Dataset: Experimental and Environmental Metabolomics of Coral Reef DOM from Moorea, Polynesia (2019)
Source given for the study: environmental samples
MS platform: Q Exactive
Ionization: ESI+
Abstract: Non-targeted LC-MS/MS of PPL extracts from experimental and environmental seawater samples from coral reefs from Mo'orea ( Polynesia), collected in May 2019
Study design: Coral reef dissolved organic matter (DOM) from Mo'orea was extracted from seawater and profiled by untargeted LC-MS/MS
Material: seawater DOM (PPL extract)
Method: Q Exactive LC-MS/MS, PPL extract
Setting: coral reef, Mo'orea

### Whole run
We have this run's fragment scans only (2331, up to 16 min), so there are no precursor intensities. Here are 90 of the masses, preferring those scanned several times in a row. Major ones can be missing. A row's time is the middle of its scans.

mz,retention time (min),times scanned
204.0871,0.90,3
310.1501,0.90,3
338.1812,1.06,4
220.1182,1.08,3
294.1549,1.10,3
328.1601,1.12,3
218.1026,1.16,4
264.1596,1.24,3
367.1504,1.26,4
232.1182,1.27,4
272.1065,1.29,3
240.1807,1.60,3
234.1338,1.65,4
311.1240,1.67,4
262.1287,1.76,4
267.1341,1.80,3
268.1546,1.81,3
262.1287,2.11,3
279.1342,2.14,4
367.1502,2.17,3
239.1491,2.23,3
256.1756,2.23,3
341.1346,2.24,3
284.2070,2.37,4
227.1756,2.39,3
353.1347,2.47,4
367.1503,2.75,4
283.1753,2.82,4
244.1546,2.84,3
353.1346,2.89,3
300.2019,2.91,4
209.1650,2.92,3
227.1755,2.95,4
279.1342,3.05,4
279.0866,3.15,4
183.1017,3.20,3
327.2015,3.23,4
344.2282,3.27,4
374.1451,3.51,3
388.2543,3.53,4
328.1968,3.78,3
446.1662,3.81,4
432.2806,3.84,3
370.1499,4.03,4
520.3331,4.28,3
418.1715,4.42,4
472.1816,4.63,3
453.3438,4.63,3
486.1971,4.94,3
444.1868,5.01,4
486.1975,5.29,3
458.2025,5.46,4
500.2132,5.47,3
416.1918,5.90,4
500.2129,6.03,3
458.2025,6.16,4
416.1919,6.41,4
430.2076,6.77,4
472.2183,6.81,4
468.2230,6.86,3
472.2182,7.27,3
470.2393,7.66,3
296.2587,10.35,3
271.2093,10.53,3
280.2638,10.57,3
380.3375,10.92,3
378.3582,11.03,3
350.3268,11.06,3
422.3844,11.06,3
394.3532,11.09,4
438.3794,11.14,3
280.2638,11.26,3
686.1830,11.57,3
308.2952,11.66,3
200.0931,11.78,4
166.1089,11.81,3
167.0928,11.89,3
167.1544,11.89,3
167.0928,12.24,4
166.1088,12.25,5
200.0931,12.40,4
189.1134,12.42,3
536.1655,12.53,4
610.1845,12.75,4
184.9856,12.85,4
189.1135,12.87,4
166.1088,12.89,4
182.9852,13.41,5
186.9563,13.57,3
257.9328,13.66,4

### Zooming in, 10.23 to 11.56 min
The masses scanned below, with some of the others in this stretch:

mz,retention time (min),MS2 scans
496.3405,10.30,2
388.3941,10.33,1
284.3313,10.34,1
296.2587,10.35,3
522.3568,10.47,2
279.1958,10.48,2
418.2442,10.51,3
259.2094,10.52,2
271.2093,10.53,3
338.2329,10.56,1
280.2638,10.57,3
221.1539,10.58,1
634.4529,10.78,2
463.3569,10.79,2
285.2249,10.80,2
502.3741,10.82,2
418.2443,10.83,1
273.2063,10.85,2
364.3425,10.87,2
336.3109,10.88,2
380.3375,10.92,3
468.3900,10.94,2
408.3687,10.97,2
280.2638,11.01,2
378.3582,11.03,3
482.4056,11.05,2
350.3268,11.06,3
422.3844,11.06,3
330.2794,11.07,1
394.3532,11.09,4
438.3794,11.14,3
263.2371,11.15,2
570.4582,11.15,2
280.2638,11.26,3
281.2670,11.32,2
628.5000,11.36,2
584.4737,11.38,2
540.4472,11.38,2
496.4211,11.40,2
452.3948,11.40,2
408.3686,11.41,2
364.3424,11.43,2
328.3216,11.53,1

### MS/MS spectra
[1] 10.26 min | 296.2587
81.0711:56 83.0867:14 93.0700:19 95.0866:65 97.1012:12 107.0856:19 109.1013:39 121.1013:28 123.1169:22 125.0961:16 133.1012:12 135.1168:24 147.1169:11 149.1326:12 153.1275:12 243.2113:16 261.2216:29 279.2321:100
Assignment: Composition C18H34NO2+; not identified further. Confidence 1.00.
Annotated peaks: m/z 93.0700 C7H9+; m/z 97.1012 C7H13+; m/z 107.0856 C8H11+; m/z 109.1013 C8H13+; m/z 121.1013 C9H13+; m/z 123.1169 C9H15+; m/z 125.0961 C8H13O+; m/z 133.1012 C10H13+; m/z 135.1168 C10H15+; m/z 147.1169 C11H15+; m/z 149.1326 C11H17+; m/z 153.1275 C10H17O+; m/z 243.2113 C18H27+; m/z 261.2216 C18H29O+; m/z 279.2321 C18H31O2+

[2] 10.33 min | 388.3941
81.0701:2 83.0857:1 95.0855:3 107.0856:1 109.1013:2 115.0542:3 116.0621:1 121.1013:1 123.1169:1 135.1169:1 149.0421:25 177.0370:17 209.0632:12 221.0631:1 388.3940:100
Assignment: By mass alone: 115.0542 C9H7+, 109.1013 C8H13+, 95.0855 C7H11+, 81.0701 C6H9+. Formula: undetermined. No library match.

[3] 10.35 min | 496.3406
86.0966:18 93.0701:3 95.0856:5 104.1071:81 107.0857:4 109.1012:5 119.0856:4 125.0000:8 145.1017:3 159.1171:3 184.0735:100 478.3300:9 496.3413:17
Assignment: Lipid: LPC 16:0 (C24H50NO7P, [M+H]+). Branching and the place of the chain on the backbone are not determined.
Annotated peaks: m/z 86.0966 C5H12N+; m/z 95.0856 C7H11+; m/z 104.1071 C5H14NO+; m/z 109.1012 C8H13+; m/z 125.0000 C2H6O4P+; m/z 184.0735 C5H15NO4P+; m/z 478.3300 C24H49NO6P+; m/z 496.3413 precursor

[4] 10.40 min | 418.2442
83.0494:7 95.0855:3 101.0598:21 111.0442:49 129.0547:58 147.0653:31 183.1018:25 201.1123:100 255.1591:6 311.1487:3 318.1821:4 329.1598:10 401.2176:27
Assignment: Composition C20H36NO8+; not identified further. Confidence 1.00.
Annotated peaks: m/z 83.0494 C5H7O+; m/z 101.0598 C5H9O2+; m/z 111.0442 C6H7O2+; m/z 129.0547 C6H9O3+; m/z 147.0653 C6H11O4+; m/z 183.1018 C10H15O3+; m/z 201.1123 C10H17O4+; m/z 255.1591 C14H23O4+; m/z 329.1598 C16H25O7+; m/z 401.2176 C20H33O8+

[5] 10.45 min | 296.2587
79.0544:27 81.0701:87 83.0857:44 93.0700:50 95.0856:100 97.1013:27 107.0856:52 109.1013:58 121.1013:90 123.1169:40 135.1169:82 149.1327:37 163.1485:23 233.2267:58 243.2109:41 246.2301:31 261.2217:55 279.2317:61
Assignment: Composition C18H34NO2+; not identified further. Confidence 0.98.
Annotated peaks: m/z 79.0544 C6H7+; m/z 81.0701 C6H9+; m/z 83.0857 C6H11+; m/z 93.0700 C7H9+; m/z 95.0856 C7H11+; m/z 97.1013 C7H13+; m/z 107.0856 C8H11+; m/z 109.1013 C8H13+; m/z 121.1013 C9H13+; m/z 123.1169 C9H15+; m/z 135.1169 C10H15+; m/z 149.1327 C11H17+; m/z 163.1485 C12H19+; m/z 233.2267 C17H29+; m/z 243.2109 C18H27+; m/z 261.2217 C18H29O+; m/z 279.2317 C18H31O2+

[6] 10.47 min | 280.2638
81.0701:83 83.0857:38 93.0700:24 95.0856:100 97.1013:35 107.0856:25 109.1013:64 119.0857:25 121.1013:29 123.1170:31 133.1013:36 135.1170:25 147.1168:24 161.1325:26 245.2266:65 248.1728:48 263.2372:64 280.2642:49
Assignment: Composition C18H34NO+; not identified further. Confidence 0.99.
Annotated peaks: m/z 81.0701 C6H9+; m/z 83.0857 C6H11+; m/z 93.0700 C7H9+; m/z 95.0856 C7H11+; m/z 97.1013 C7H13+; m/z 107.0856 C8H11+; m/z 109.1013 C8H13+; m/z 119.0857 C9H11+; m/z 121.1013 C9H13+; m/z 123.1170 C9H15+; m/z 133.1013 C10H13+; m/z 135.1170 C10H15+; m/z 147.1168 C11H15+; m/z 245.2266 C18H29+; m/z 263.2372 C18H31O+; m/z 280.2642 precursor

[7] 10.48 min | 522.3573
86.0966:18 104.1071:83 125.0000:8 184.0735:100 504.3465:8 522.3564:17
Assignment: LPC 18:1, C26H52NO7P, [M+H]+; lysophosphatidylcholine by its class-specific fragments. The chain is known only by its carbons and double bonds.
Annotated peaks: m/z 86.0966 C5H12N+; m/z 104.1071 C5H14NO+; m/z 125.0000 C2H6O4P+; m/z 184.0735 C5H15NO4P+; m/z 504.3465 C26H51NO6P+; m/z 522.3564 precursor

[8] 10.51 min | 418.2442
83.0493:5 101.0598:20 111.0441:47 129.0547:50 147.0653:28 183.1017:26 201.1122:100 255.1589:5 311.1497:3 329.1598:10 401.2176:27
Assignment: Composition C20H36NO8+; not identified further. Confidence 1.00.
Annotated peaks: m/z 83.0493 C5H7O+; m/z 101.0598 C5H9O2+; m/z 111.0441 C6H7O2+; m/z 129.0547 C6H9O3+; m/z 147.0653 C6H11O4+; m/z 183.1017 C10H15O3+; m/z 201.1122 C10H17O4+; m/z 255.1589 C14H23O4+; m/z 329.1598 C16H25O7+; m/z 401.2176 C20H33O8+

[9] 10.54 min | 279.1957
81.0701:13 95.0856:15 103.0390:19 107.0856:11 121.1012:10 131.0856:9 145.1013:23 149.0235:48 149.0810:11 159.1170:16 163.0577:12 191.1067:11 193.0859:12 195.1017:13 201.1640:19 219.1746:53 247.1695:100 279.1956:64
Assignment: Composition C17H27O3+; not identified further. Confidence 1.00.
Annotated peaks: m/z 81.0701 C6H9+; m/z 95.0856 C7H11+; m/z 103.0390 C4H7O3+; m/z 107.0856 C8H11+; m/z 121.1012 C9H13+; m/z 131.0856 C10H11+; m/z 145.1013 C11H13+; m/z 159.1170 C12H15+; m/z 191.1067 C12H15O2+; m/z 193.0859 C11H13O3+; m/z 195.1017 C11H15O3+; m/z 201.1640 C15H21+; m/z 219.1746 C15H23O+; m/z 247.1695 C16H23O2+; m/z 279.1956 precursor

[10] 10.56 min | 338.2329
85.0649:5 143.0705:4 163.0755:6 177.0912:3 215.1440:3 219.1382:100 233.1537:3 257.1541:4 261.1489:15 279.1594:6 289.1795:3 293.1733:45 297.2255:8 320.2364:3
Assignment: Best ion formula, uncertain: C19H32NO4+. Confidence 0.87.
Annotated peaks: m/z 85.0649 C5H9O+; m/z 163.0755 C10H11O2+; m/z 219.1382 C14H19O2+; m/z 261.1489 C16H21O3+; m/z 279.1594 C16H23O4+

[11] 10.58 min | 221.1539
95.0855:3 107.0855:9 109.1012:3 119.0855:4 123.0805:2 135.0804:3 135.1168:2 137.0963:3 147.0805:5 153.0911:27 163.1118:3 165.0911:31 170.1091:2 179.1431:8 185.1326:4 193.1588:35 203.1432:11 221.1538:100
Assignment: Composition C14H21O2+; not identified further. Confidence 1.00.
Annotated peaks: m/z 95.0855 C7H11+; m/z 107.0855 C8H11+; m/z 109.1012 C8H13+; m/z 119.0855 C9H11+; m/z 123.0805 C8H11O+; m/z 135.0804 C9H11O+; m/z 135.1168 C10H15+; m/z 137.0963 C9H13O+; m/z 147.0805 C10H11O+; m/z 153.0911 C9H13O2+; m/z 163.1118 C11H15O+; m/z 165.0911 C10H13O2+; m/z 179.1431 C12H19O+; m/z 185.1326 C14H17+; m/z 193.1588 C13H21O+; m/z 203.1432 C14H19O+; m/z 221.1538 precursor

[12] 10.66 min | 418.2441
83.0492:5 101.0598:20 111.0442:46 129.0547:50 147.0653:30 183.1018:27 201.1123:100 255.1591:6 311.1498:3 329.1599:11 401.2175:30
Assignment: Level 3: C20H32O8 | [M+NH4]+ | (AA-BD)2 cylic or isomer | O=C1CCCCC(=O)OCCCCOC(=O)CCCCC(=O)OCCCCO1.
Annotated peaks: m/z 83.0492 C5H7O+; m/z 101.0598 C5H9O2+; m/z 111.0442 C6H7O2+; m/z 129.0547 C6H9O3+; m/z 147.0653 C6H11O4+; m/z 183.1018 C10H15O3+; m/z 201.1123 C10H17O4+; m/z 255.1591 C14H23O4+; m/z 401.2175 C20H33O8+

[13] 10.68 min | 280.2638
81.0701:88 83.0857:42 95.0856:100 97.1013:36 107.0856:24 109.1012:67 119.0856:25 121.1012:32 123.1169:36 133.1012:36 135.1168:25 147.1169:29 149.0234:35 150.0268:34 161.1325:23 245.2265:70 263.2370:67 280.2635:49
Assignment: Composition C18H34NO+; not identified further. Confidence 0.99.
Annotated peaks: m/z 81.0701 C6H9+; m/z 83.0857 C6H11+; m/z 95.0856 C7H11+; m/z 97.1013 C7H13+; m/z 107.0856 C8H11+; m/z 109.1012 C8H13+; m/z 119.0856 C9H11+; m/z 121.1012 C9H13+; m/z 123.1169 C9H15+; m/z 133.1012 C10H13+; m/z 135.1168 C10H15+; m/z 147.1169 C11H15+; m/z 245.2265 C18H29+; m/z 263.2370 C18H31O+; m/z 280.2635 precursor

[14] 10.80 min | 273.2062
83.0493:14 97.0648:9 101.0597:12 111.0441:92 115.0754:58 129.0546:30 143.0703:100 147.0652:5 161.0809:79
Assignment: Ion C15H29O4+, likely [M+H]+ of C15H28O4; structure open. Confidence 0.99.
Annotated peaks: m/z 83.0493 C5H7O+; m/z 97.0648 C6H9O+; m/z 101.0597 C5H9O2+; m/z 111.0441 C6H7O2+; m/z 115.0754 C6H11O2+; m/z 129.0546 C6H9O3+; m/z 143.0703 C7H11O3+; m/z 147.0652 C6H11O4+; m/z 161.0809 C7H13O4+

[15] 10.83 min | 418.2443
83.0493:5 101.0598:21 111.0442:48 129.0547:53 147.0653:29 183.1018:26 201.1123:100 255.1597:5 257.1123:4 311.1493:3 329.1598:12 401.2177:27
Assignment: Level 3: C20H32O8 | [M+NH4]+ | (AA-BD)2 cylic or isomer | O1CCCCOC(=O)CCCCC(=O)OCCCCOC(=O)CCCCC1=O.
Annotated peaks: m/z 83.0493 C5H7O+; m/z 101.0598 C5H9O2+; m/z 111.0442 C6H7O2+; m/z 129.0547 C6H9O3+; m/z 147.0653 C6H11O4+; m/z 183.1018 C10H15O3+; m/z 201.1123 C10H17O4+; m/z 255.1597 C14H23O4+; m/z 401.2177 C20H33O8+

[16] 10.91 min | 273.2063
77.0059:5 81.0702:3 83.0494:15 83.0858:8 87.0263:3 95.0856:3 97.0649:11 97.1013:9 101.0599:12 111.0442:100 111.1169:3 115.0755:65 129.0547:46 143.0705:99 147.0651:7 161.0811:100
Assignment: Level 3: related to the [M+H]+ ion of dibutyladipate, CCCCOC(=O)CCCCC(=O)OCCCC, with +CH2 (+14.0157 Da). (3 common, 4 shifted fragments) Likely C15H28O4, observed as [M+H]+. Suggests one more CH2 (methylated form or homolog). The link is tentative.
Annotated peaks: m/z 83.0494 C5H7O+; m/z 97.0649 C6H9O+; m/z 101.0599 C5H9O2+; m/z 111.0442 C6H7O2+; m/z 115.0755 C6H11O2+; m/z 129.0547 C6H9O3+; m/z 143.0705 C7H11O3+; m/z 147.0651 C6H11O4+; m/z 161.0811 C7H13O4+

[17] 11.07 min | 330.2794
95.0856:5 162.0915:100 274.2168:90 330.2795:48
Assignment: Composition C22H36NO+; not identified further. Confidence 1.00.
Annotated peaks: m/z 95.0856 C7H11+; m/z 162.0915 C10H12NO+; m/z 274.2168 C18H28NO+; m/z 330.2795 precursor

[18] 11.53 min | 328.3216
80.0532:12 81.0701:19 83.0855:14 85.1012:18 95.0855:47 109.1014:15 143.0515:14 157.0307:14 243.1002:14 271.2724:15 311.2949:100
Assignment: Composition C20H42NO2+; not identified further. Confidence 1.00.
Annotated peaks: m/z 81.0701 C6H9+; m/z 83.0855 C6H11+; m/z 85.1012 C6H13+; m/z 95.0855 C7H11+; m/z 109.1014 C8H13+; m/z 311.2949 C20H39O2+

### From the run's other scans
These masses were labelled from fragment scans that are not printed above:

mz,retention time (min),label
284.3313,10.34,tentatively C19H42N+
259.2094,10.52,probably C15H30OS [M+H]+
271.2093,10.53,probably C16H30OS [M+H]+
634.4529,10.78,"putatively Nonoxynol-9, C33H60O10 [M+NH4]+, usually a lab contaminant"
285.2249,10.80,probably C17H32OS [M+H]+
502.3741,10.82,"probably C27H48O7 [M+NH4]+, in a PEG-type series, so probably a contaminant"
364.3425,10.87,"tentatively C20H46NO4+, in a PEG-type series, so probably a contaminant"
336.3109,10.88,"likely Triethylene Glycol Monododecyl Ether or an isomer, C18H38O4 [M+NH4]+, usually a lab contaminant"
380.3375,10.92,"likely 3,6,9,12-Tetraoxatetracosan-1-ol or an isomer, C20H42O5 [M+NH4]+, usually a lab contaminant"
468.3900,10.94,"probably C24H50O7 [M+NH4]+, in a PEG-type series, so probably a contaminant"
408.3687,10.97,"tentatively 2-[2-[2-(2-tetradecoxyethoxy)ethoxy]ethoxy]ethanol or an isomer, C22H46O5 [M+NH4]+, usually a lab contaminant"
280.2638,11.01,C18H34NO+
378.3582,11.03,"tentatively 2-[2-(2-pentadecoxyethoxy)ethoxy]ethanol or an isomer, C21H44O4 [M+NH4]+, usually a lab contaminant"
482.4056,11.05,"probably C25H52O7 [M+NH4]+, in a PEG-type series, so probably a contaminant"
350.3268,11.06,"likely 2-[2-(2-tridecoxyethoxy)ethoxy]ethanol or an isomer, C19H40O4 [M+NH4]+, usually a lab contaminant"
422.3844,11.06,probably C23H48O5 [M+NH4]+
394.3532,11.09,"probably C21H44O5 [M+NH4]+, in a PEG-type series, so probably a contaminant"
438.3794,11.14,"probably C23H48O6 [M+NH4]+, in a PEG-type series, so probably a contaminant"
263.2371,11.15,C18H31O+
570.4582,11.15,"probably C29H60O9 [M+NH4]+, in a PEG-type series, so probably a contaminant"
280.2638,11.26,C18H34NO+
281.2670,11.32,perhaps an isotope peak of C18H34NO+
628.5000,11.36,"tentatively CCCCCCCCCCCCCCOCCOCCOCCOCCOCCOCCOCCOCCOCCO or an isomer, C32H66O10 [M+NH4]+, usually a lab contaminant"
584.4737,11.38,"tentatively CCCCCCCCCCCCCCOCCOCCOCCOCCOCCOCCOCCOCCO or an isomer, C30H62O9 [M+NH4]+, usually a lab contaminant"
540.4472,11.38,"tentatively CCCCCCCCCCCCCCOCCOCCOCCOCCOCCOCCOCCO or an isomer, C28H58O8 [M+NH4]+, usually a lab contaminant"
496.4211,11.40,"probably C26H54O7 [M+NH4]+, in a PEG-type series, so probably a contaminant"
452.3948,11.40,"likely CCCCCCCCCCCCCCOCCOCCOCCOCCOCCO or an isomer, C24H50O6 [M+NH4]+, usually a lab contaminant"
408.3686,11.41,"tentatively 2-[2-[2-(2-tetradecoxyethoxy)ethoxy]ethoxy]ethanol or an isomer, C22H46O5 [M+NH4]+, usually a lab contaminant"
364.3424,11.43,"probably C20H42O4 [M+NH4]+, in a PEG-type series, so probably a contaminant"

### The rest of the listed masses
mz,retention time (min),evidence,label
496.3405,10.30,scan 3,"LPC 16:0, C24H50NO7P [M+H]+"
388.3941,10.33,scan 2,not assigned
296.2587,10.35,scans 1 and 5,C18H34NO2+
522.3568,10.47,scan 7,"LPC 18:1, C26H52NO7P [M+H]+"
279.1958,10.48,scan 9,C17H27O3+
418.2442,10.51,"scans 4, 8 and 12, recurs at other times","tentatively (AA-BD)2 cylic or an isomer, C20H32O8 [M+NH4]+, usually a lab contaminant (perhaps background, or a peak's tail)"
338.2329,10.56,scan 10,tentatively C19H32NO4+
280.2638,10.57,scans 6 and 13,C18H34NO+
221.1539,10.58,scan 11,C14H21O2+
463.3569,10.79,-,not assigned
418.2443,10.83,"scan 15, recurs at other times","tentatively (AA-BD)2 cylic or an isomer, C20H32O8 [M+NH4]+, usually a lab contaminant (perhaps background, or a peak's tail)"
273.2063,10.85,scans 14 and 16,probably C15H28O4 [M+H]+
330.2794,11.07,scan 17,C22H36NO+
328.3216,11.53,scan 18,C20H42NO2+